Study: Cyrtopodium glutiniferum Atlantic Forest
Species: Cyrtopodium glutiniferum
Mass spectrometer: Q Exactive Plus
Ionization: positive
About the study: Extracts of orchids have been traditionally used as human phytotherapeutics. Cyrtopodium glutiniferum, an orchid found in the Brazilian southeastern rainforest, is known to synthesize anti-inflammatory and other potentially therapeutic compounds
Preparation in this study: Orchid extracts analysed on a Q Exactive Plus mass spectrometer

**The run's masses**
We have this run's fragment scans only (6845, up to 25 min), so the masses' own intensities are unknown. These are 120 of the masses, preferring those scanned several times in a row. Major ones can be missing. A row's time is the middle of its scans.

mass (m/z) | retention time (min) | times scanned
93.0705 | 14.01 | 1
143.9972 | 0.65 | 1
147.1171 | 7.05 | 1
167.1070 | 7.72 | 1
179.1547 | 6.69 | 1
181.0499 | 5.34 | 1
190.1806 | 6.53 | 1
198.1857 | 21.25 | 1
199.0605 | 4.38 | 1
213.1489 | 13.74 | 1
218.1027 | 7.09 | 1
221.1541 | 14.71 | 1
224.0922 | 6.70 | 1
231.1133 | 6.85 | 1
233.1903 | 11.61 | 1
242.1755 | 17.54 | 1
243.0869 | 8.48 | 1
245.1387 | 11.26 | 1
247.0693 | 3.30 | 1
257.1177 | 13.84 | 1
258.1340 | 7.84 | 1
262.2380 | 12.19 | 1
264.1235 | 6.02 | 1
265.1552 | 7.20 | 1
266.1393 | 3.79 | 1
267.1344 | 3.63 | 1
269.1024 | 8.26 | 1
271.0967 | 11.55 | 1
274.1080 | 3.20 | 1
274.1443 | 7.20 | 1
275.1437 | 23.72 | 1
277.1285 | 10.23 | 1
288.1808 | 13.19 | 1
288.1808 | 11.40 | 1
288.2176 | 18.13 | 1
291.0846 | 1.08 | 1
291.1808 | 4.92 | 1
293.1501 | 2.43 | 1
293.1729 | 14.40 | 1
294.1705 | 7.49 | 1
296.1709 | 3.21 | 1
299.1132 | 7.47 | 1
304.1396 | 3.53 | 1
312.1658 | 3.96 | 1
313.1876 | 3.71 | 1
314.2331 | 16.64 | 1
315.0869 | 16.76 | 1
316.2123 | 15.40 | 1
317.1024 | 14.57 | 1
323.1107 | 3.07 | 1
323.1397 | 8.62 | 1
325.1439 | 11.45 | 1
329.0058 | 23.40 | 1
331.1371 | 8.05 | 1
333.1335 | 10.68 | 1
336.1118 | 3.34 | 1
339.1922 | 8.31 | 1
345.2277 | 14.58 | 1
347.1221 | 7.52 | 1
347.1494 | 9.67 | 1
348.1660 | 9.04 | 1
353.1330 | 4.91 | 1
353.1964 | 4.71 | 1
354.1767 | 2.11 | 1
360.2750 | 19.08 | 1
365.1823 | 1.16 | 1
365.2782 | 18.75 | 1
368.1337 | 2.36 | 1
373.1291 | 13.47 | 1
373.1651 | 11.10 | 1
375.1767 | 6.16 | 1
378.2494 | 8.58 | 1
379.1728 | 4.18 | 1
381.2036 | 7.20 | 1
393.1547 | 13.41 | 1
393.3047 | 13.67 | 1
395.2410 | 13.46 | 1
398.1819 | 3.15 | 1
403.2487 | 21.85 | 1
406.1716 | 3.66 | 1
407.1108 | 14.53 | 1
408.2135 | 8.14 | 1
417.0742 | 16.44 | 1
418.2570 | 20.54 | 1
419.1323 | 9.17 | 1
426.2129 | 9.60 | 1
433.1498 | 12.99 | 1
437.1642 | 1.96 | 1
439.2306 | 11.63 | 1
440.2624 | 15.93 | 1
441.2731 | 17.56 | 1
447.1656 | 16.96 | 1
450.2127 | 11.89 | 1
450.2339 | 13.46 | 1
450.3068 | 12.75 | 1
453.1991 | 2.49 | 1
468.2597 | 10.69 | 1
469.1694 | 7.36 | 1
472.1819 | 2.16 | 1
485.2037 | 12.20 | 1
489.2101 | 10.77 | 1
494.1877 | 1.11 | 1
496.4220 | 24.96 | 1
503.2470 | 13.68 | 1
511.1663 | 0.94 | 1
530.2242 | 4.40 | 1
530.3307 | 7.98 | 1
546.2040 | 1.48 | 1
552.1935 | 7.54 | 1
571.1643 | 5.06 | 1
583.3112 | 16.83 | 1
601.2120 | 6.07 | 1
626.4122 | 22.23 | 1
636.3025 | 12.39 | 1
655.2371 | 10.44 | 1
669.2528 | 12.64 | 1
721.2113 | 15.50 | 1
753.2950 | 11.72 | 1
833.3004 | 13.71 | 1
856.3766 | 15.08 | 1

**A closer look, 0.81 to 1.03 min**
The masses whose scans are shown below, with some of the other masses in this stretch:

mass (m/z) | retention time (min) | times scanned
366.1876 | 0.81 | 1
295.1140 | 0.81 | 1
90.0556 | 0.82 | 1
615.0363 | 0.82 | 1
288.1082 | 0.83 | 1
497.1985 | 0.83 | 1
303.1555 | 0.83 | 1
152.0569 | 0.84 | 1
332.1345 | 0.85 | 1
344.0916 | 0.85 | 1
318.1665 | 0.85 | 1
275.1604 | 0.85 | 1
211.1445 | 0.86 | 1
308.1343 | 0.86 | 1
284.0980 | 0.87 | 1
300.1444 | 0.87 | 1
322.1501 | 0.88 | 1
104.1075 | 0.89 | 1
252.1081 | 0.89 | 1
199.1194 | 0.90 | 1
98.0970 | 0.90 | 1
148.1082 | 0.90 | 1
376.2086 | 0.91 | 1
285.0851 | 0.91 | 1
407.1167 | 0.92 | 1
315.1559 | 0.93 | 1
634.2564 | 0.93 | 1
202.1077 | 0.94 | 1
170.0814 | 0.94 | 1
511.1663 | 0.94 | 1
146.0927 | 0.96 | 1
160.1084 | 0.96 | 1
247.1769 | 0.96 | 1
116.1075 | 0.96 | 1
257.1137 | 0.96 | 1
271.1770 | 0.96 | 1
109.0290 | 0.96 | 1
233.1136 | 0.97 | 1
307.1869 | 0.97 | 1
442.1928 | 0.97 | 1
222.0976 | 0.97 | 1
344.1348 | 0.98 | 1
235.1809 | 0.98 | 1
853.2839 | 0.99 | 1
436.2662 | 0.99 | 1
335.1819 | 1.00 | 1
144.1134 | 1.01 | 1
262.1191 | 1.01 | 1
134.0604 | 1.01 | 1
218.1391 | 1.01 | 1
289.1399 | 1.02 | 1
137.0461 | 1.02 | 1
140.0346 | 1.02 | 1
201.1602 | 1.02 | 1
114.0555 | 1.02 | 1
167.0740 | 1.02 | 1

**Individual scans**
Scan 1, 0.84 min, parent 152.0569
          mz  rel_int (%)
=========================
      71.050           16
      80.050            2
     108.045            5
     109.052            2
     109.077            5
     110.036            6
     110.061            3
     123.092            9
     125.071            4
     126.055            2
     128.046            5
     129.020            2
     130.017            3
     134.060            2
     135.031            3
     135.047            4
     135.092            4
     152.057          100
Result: The ion is C5H6N5O+.

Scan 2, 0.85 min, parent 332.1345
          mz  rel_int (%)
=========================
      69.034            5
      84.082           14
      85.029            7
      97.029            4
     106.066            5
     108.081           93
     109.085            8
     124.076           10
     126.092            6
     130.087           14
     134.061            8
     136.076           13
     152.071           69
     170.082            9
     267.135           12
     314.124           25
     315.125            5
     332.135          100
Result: The ion is C14H22NO8+. (p = 1.00). Likely class: Pyridines and derivatives.
Assigned peaks: 332.135 C14H22NO8+ precursor; 170.082 C8H12NO3+; 152.071 C8H10NO2+; 136.076 C8H10NO+; 134.061 C8H8NO+; 130.087 C6H12NO2+; 126.092 C7H12NO+; 124.076 C7H10NO+; 108.081 C7H10N+; 106.066 C7H8N+; 97.029 C5H5O2+; 85.029 C4H5O2+; 84.082 C5H10N+; 69.034 C4H5O+

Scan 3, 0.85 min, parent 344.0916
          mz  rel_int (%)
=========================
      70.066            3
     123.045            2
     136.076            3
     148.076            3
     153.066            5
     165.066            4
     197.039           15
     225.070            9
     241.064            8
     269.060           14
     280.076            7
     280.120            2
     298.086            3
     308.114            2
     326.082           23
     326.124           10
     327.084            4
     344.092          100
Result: Tentative composition C13H18N3O6S+. (p = 0.72).
Assigned peaks: 344.092 C13H18N3O6S+ precursor; 326.082 C13H16N3O5S+ (H2O lost); 280.076 C12H14N3O3S+ (CH2O2 + H2O lost); 269.060 C11H13N2O4S+ (C2H5NO2 lost); 241.064 C10H13N2O3S+; 225.070 C10H13N2O2S+; 197.039 C8H9N2O2S+; 165.066 C8H9N2O2+; 153.066 C7H9N2O2+; 148.076 C9H10NO+; 136.076 C8H10NO+; 123.045 C7H7O2+; 70.066 C4H8N+

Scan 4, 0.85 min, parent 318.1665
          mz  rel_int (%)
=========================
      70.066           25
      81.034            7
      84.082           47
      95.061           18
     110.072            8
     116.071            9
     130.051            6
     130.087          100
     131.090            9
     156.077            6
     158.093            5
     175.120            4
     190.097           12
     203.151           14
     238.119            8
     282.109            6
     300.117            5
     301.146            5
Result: Tentative composition C13H24N3O6+. (p = 0.65).
Assigned peaks: 238.119 C11H16N3O3+; 158.093 C6H12N3O2+; 156.077 C6H10N3O2+; 130.087 C6H12NO2+; 130.051 C5H8NO3+; 116.071 C5H10NO2+; 110.072 C5H8N3+; 95.061 C5H7N2+; 84.082 C5H10N+; 81.034 C5H5O+; 70.066 C4H8N+

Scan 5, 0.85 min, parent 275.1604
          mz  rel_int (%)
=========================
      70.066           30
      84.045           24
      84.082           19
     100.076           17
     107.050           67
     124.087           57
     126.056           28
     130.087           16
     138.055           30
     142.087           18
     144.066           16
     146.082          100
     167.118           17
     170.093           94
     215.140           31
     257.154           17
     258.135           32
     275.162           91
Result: Mass differences fit NH3 to 258.135, C2H4O2 to 215.140. Fragments with one fitting formula: 167.118 C9H15N2O+, 146.082 C6H12NO3+, 144.066 C6H10NO3+, 142.087 C7H12NO2+, 130.087 C6H12NO2+, 126.056 C6H8NO2+, 124.087 C6H10N3+, 107.050 C7H7O+, 100.076 C5H10NO+, 84.082 C5H10N+, 84.045 C4H6NO+, 70.066 C4H8N+. Possible markers: 84.082 (lysine or pipecolate immonium), 84.045 (glutamate or glutamine fragment), 70.066 (proline immonium).

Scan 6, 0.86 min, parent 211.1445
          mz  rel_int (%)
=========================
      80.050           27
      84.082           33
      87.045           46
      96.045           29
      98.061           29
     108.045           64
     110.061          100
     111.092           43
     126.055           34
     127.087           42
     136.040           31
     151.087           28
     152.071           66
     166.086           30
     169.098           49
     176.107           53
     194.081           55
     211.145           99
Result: The ion is C11H19N2O2+. (p = 0.99).
Assigned peaks: 211.145 C11H19N2O2+ precursor; 176.107 C11H14NO+ (H2O + NH3 lost); 169.098 C8H13N2O2+ (C3H6 lost); 166.086 C9H12NO2+ (C2H7N lost); 152.071 C8H10NO2+ (C3H9N lost); 151.087 C8H11N2O+ (C3H8O lost); 127.087 C6H11N2O+ (C5H8O lost); 126.055 C6H8NO2+ (C5H11N lost); 111.092 C6H11N2+; 110.061 C6H8NO+; 108.045 C6H6NO+; 98.061 C5H8NO+; 96.045 C5H6NO+; 87.045 C4H7O2+; 84.082 C5H10N+; 80.050 C5H6N+

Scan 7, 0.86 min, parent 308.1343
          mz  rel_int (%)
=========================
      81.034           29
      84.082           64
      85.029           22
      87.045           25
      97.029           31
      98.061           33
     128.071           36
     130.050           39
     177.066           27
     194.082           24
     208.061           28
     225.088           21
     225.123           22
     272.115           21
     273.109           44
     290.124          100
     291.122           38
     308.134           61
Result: Mass differences fit H2O to 290.124, 2 H2O to 272.115, C6H12O6 to 128.071. Fragments with one fitting formula: 130.050 C5H8NO3+, 128.071 C6H10NO2+, 98.061 C5H8NO+, 97.029 C5H5O2+, 87.045 C4H7O2+, 85.029 C4H5O2+, 84.082 C5H10N+, 81.034 C5H5O+. Possible markers: 84.082 (lysine or pipecolate immonium).

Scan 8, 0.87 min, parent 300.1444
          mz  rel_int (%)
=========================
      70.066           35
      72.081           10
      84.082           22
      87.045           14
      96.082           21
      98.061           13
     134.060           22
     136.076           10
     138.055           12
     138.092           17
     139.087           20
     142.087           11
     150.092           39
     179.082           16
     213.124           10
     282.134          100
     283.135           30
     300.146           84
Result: Ion C14H22NO6+, likely [M+H]+ of C14H21NO6; structure open. (p = 0.88).
Assigned peaks: 300.146 C14H22NO6+ precursor; 150.092 C9H12NO+; 142.087 C7H12NO2+; 138.092 C8H12NO+; 138.055 C7H8NO2+; 136.076 C8H10NO+; 134.060 C8H8NO+; 98.061 C5H8NO+; 96.082 C6H10N+; 87.045 C4H7O2+; 84.082 C5H10N+; 72.081 C4H10N+; 70.066 C4H8N+

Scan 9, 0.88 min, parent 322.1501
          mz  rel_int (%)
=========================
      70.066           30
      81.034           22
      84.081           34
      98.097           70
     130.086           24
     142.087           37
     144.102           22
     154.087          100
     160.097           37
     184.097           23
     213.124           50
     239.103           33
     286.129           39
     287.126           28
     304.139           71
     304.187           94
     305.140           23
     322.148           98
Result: Mass differences fit H2O to 304.139, 2 H2O to 286.129, C6H10O5 to 160.097, C6H12O6 to 142.087. Fragments with one fitting formula: 160.097 C7H14NO3+, 154.087 C8H12NO2+, 142.087 C7H12NO2+, 98.097 C6H12N+, 84.081 C5H10N+, 81.034 C5H5O+, 70.066 C4H8N+. Possible markers: 84.081 (lysine or pipecolate immonium), 70.066 (proline immonium).

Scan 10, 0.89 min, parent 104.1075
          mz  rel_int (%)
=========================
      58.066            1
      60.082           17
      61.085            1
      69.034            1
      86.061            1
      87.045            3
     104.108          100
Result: [M]+ of C5H14NO; a weak lead is Choline, C[N+](C)(C)CCO or something close to it. (p = 0.66). Likely class: Organonitrogen compounds.
Structure candidates for C5H14NO [M]+, most likely first: 0.46 Choline, C[N+](C)(C)CCO; 0.54 not listed
Assigned peaks: 104.108 C5H14NO+ precursor; 60.082 C3H10N+ (C2H4O lost); 58.066 C3H8N+ (C2H6O lost)

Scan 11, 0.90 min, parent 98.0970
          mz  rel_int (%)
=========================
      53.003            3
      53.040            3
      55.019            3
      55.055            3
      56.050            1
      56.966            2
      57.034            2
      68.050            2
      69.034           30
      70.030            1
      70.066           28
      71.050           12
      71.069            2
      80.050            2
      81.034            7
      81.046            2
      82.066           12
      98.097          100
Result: Ion C6H12N+, likely [M+H]+ of C6H11N; structure open.

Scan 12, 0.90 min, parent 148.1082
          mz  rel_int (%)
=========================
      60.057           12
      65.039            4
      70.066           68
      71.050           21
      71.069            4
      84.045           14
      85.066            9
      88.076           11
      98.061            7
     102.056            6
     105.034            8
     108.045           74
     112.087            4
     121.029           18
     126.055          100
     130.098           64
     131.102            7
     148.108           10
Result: Ion C5H14N3O2+, likely [M+H]+ of C5H13N3O2; structure open.

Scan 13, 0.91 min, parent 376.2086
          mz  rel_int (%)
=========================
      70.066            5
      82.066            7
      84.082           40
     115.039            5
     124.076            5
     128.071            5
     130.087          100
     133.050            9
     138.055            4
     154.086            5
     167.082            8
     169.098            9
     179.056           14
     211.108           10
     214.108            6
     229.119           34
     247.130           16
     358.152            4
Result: Tentative formulas, best first: C16H30N3O7+ 0.55. Assuming C16H30N3O7+: assigned ions: 247.130 C10H19N2O5+, 229.119 C10H17N2O4+, 214.108 C10H16NO4+, 211.108 C10H15N2O3+, 179.056 C6H11O6+, 169.098 C8H13N2O2+, 167.082 C8H11N2O2+, 154.086 C8H12NO2+, 138.055 C7H8NO2+, 133.050 C5H9O4+, 130.087 C6H12NO2+, 128.071 C6H10NO2+, 124.076 C7H10NO+, 115.039 C5H7O3+, 84.082 C5H10N+, 82.066 C5H8N+, 70.066 C4H8N+.

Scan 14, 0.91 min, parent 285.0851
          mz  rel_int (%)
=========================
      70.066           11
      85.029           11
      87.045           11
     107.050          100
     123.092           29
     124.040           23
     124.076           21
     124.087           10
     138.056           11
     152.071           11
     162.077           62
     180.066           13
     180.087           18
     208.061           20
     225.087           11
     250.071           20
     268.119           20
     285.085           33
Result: Fragments with one fitting formula: 152.071 C8H10NO2+, 138.056 C7H8NO2+, 124.087 C6H10N3+, 124.076 C7H10NO+, 124.040 C6H6NO2+, 123.092 C7H11N2+, 107.050 C7H7O+, 87.045 C4H7O2+, 85.029 C4H5O2+, 70.066 C4H8N+. Tentative formulas, best first: C8H18N2O7P+ 0.10.

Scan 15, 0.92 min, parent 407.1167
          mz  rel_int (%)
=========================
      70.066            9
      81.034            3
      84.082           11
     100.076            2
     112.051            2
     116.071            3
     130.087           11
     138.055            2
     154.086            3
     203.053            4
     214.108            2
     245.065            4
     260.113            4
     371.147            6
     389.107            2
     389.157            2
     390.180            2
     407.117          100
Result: Mass differences fit H2O to 389.107, C6H10O5 to 245.065. Fragments with one fitting formula: 138.055 C7H8NO2+, 130.087 C6H12NO2+, 116.071 C5H10NO2+, 112.051 C4H6N3O+, 100.076 C5H10NO+, 84.082 C5H10N+, 81.034 C5H5O+. Possible markers: 84.082 (lysine or pipecolate immonium).

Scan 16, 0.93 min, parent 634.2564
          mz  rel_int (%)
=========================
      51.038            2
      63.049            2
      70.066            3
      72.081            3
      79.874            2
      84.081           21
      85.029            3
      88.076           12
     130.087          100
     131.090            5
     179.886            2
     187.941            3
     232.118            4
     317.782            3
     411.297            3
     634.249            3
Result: Likely OCC1CNCC(O)C1OC1OC(CO)C(OC2OC(CO)C(OC3OC(CO)C(O)C(O)C3O)C(O)C2O)C(O)C1O or a close isomer (C24H43NO18, [M+H]+). (p = 0.70).
Assigned peaks: 130.087 C6H12NO2+; 88.076 C4H10NO+; 84.081 C5H10N+

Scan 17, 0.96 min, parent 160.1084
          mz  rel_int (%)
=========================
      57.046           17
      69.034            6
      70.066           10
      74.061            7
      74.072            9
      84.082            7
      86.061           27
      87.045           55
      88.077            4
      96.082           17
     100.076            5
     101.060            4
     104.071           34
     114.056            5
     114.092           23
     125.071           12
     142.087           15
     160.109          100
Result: [M+H]+ of C6H13N3O2; best candidate, uncertain: 4-[(N'-methylcarbamimidoyl)amino]butanoic acid, CN=C(N)NCCCC(=O)O. (p = 0.58).
Structure candidates for C6H13N3O2 [M+H]+, most likely first: 0.58 4-[(N'-methylcarbamimidoyl)amino]butanoic acid, CN=C(N)NCCCC(=O)O; 0.42 not listed
Assigned peaks: 160.109 C6H14N3O2+ precursor; 125.071 C6H9N2O+ (H2O + NH3 lost); 114.056 C5H8NO2+ (CH6N2 lost); 104.071 C4H10NO2+ (C2H4N2 lost); 101.060 C5H9O2+ (CH5N3 lost); 100.076 C5H10NO+ (CH4N2O lost); 88.077 C4H10NO+ (C2H4N2O lost); 87.045 C4H7O2+ (C2H7N3 lost); 86.061 C4H8NO+ (C2H6N2O lost); 84.082 C5H10N+ (CH4N2O2 lost); 74.061 C3H8NO+ (C3H6N2O lost); 70.066 C4H8N+ (C2H6N2O2 lost); 69.034 C4H5O+ (C2H9N3O lost); 57.046 C2H5N2+

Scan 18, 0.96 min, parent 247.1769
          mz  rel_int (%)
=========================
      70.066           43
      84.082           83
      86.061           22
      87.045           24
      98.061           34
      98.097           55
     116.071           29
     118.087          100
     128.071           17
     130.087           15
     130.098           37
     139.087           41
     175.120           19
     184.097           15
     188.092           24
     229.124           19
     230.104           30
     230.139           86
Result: Fragments with one fitting formula: 139.087 C7H11N2O+, 130.098 C5H12N3O+, 130.087 C6H12NO2+, 128.071 C6H10NO2+, 118.087 C5H12NO2+, 116.071 C5H10NO2+, 98.097 C6H12N+, 98.061 C5H8NO+, 86.061 C4H8NO+, 84.082 C5H10N+, 70.066 C4H8N+. Possible markers: 84.082 (lysine or pipecolate immonium), 70.066 (proline immonium).

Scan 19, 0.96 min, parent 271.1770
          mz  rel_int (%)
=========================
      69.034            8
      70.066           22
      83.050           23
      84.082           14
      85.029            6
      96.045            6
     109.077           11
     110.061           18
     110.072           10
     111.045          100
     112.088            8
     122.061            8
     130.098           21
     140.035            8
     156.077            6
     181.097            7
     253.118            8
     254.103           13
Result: Fragments with one fitting formula: 156.077 C6H10N3O2+, 140.035 C6H6NO3+, 130.098 C5H12N3O+, 122.061 C7H8NO+, 112.088 C5H10N3+, 110.072 C5H8N3+, 110.061 C6H8NO+, 109.077 C6H9N2+, 96.045 C5H6NO+, 84.082 C5H10N+, 83.050 C5H7O+, 70.066 C4H8N+, 69.034 C4H5O+. Possible markers: 70.066 (proline immonium). Tentative formulas, best first: C12H23N4O3+ 0.47.

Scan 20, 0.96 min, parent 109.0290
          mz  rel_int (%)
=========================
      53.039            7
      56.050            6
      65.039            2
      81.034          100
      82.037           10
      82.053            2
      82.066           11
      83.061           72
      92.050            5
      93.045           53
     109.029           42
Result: Tentative composition C6H5O2+. Another ion of the same compound would help confirm this.

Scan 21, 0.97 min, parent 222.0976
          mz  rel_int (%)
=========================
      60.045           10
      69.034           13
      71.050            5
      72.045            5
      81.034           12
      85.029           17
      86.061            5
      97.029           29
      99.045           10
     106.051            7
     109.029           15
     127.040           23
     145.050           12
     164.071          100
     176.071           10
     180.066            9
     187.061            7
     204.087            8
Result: The ion is C8H16NO6+. (p = 0.97).
Assigned peaks: 204.087 C8H14NO5+ (H2O lost); 187.061 C8H11O5+ (H2O + NH3 lost); 145.050 C6H9O4+ (C2H7NO2 lost); 127.040 C6H7O3+; 109.029 C6H5O2+; 106.051 C3H8NO3+; 99.045 C5H7O2+; 97.029 C5H5O2+; 86.061 C4H8NO+; 85.029 C4H5O2+; 81.034 C5H5O+; 72.045 C3H6NO+; 71.050 C4H7O+; 69.034 C4H5O+; 60.045 C2H6NO+

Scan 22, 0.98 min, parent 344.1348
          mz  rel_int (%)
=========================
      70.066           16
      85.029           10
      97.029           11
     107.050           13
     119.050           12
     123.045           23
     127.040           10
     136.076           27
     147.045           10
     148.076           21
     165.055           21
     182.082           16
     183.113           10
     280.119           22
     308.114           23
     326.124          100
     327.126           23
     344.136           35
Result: Likely N-Fructosyl tyrosine, O=C(O)C(Cc1ccc(O)cc1)NCC1(O)OC(CO)C(O)C1O or a close isomer (C15H21NO8, [M+H]+). (p = 0.80).
Structure candidates for C15H21NO8 [M+H]+, most likely first: 0.19 N-(1-deoxy-fructopyranos-1-yl)-tyrosine betaine, O=C(O)C(Cc1ccc(O)cc1)NCC1(O)OCC(O)C(O)C1O; 0.19 N-Fructosyl tyrosine, O=C(O)C(Cc1ccc(O)cc1)NCC1(O)OC(CO)C(O)C1O; 0.03 NC(Cc1ccc(O)cc1)C(=O)OCC1OC(O)(CO)C(O)C1O; 0.59 not listed
Assigned peaks: 344.136 C15H22NO8+ precursor; 326.124 C15H20NO7+ (H2O lost); 308.114 C15H18NO6+ (2 H2O lost); 280.119 C14H18NO5+ (CH2O2 + H2O lost); 182.082 C9H12NO3+; 165.055 C9H9O3+; 148.076 C9H10NO+; 147.045 C9H7O2+; 136.076 C8H10NO+; 127.040 C6H7O3+; 123.045 C7H7O2+; 119.050 C8H7O+; 107.050 C7H7O+; 97.029 C5H5O2+; 85.029 C4H5O2+; 70.066 C4H8N+

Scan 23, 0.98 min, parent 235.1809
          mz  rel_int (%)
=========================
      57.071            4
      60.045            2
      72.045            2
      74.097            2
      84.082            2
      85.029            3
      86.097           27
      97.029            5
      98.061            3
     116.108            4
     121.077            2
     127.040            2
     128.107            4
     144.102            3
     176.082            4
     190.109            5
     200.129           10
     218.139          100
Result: Fragments with one fitting formula: 86.097 C5H12N+. Possible markers: 86.097 (leucine or isoleucine immonium).

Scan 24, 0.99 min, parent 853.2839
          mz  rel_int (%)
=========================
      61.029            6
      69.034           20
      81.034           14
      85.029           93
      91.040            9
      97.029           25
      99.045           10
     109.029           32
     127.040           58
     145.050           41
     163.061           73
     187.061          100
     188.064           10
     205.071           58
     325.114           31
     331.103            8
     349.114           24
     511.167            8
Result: Tentative composition C32H53O26+. (p = 0.79).
Assigned peaks: 511.167 C20H31O15+; 349.114 C14H21O10+; 331.103 C14H19O9+; 325.114 C12H21O10+; 205.071 C8H13O6+; 187.061 C8H11O5+; 163.061 C6H11O5+; 145.050 C6H9O4+; 127.040 C6H7O3+; 109.029 C6H5O2+; 99.045 C5H7O2+; 97.029 C5H5O2+; 91.040 C3H7O3+; 85.029 C4H5O2+; 81.034 C5H5O+; 69.034 C4H5O+; 61.029 C2H5O2+

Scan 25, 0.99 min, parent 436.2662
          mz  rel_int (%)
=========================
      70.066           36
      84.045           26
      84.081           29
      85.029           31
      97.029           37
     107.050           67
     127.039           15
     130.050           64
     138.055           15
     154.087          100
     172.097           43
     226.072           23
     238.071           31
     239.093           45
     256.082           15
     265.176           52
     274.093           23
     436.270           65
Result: Fragments with one fitting formula: 172.097 C8H14NO3+, 154.087 C8H12NO2+, 130.050 C5H8NO3+, 127.039 C6H7O3+, 107.050 C7H7O+, 97.029 C5H5O2+, 85.029 C4H5O2+, 84.081 C5H10N+, 84.045 C4H6NO+. Possible markers: 84.081 (lysine or pipecolate immonium), 84.045 (glutamate or glutamine fragment).

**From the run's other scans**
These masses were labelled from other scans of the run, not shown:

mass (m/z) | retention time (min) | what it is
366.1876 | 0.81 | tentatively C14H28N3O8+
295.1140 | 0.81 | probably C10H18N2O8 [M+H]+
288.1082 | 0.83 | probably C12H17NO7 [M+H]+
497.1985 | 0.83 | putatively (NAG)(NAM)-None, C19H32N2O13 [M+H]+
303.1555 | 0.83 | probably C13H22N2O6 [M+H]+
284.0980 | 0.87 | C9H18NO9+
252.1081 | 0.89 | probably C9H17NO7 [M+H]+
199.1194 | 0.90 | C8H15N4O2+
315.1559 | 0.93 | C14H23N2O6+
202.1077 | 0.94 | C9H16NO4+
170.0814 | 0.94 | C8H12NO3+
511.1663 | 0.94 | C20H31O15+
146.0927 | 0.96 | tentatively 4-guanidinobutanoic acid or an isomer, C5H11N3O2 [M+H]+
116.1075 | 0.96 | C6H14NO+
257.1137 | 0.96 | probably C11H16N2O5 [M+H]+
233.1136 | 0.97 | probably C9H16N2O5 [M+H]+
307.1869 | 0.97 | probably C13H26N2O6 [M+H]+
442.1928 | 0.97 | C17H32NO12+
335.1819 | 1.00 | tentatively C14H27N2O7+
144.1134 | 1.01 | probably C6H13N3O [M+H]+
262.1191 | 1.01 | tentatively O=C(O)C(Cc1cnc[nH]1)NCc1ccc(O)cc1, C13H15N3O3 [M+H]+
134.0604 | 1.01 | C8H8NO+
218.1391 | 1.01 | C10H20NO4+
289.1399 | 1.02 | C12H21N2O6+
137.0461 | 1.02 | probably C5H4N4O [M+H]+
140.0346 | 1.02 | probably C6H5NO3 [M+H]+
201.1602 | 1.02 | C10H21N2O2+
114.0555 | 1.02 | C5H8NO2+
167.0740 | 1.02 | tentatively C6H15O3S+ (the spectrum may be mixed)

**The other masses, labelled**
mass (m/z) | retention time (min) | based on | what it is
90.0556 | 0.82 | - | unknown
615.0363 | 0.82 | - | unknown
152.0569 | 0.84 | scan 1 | probably C5H6N5O+
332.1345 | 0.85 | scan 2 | C14H22NO8+
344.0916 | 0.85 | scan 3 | tentatively C13H18N3O6S+
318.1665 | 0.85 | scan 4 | tentatively C13H24N3O6+
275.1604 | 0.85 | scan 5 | unknown
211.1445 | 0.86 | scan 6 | C11H19N2O2+
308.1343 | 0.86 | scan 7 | unknown
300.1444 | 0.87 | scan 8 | probably C14H21NO6 [M+H]+
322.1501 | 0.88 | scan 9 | unknown
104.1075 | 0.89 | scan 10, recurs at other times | tentatively Choline or an isomer, C5H14NO [M]+ (perhaps background, or a peak's tail)
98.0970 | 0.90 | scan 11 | probably C6H11N [M+H]+
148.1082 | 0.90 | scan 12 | probably C5H13N3O2 [M+H]+
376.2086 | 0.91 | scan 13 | unknown
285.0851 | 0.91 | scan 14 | unknown
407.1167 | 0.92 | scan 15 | unknown
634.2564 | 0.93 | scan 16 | likely OCC1CNCC(O)C1OC1OC(CO)C(OC2OC(CO)C(OC3OC(CO)C(O)C(O)C3O)C(O)C2O)C(O)C1O or an isomer, C24H43NO18 [M+H]+
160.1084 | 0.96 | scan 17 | tentatively 4-[(N'-methylcarbamimidoyl)amino]butanoic acid, C6H13N3O2 [M+H]+
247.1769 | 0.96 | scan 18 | unknown
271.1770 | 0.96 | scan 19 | unknown
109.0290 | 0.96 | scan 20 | tentatively C6H5O2+
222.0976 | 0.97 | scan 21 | C8H16NO6+
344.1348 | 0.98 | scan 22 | likely N-Fructosyl tyrosine or an isomer, C15H21NO8 [M+H]+
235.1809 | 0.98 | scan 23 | unknown
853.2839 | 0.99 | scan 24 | tentatively C32H53O26+
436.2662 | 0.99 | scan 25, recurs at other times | unknown (perhaps background, or a peak's tail)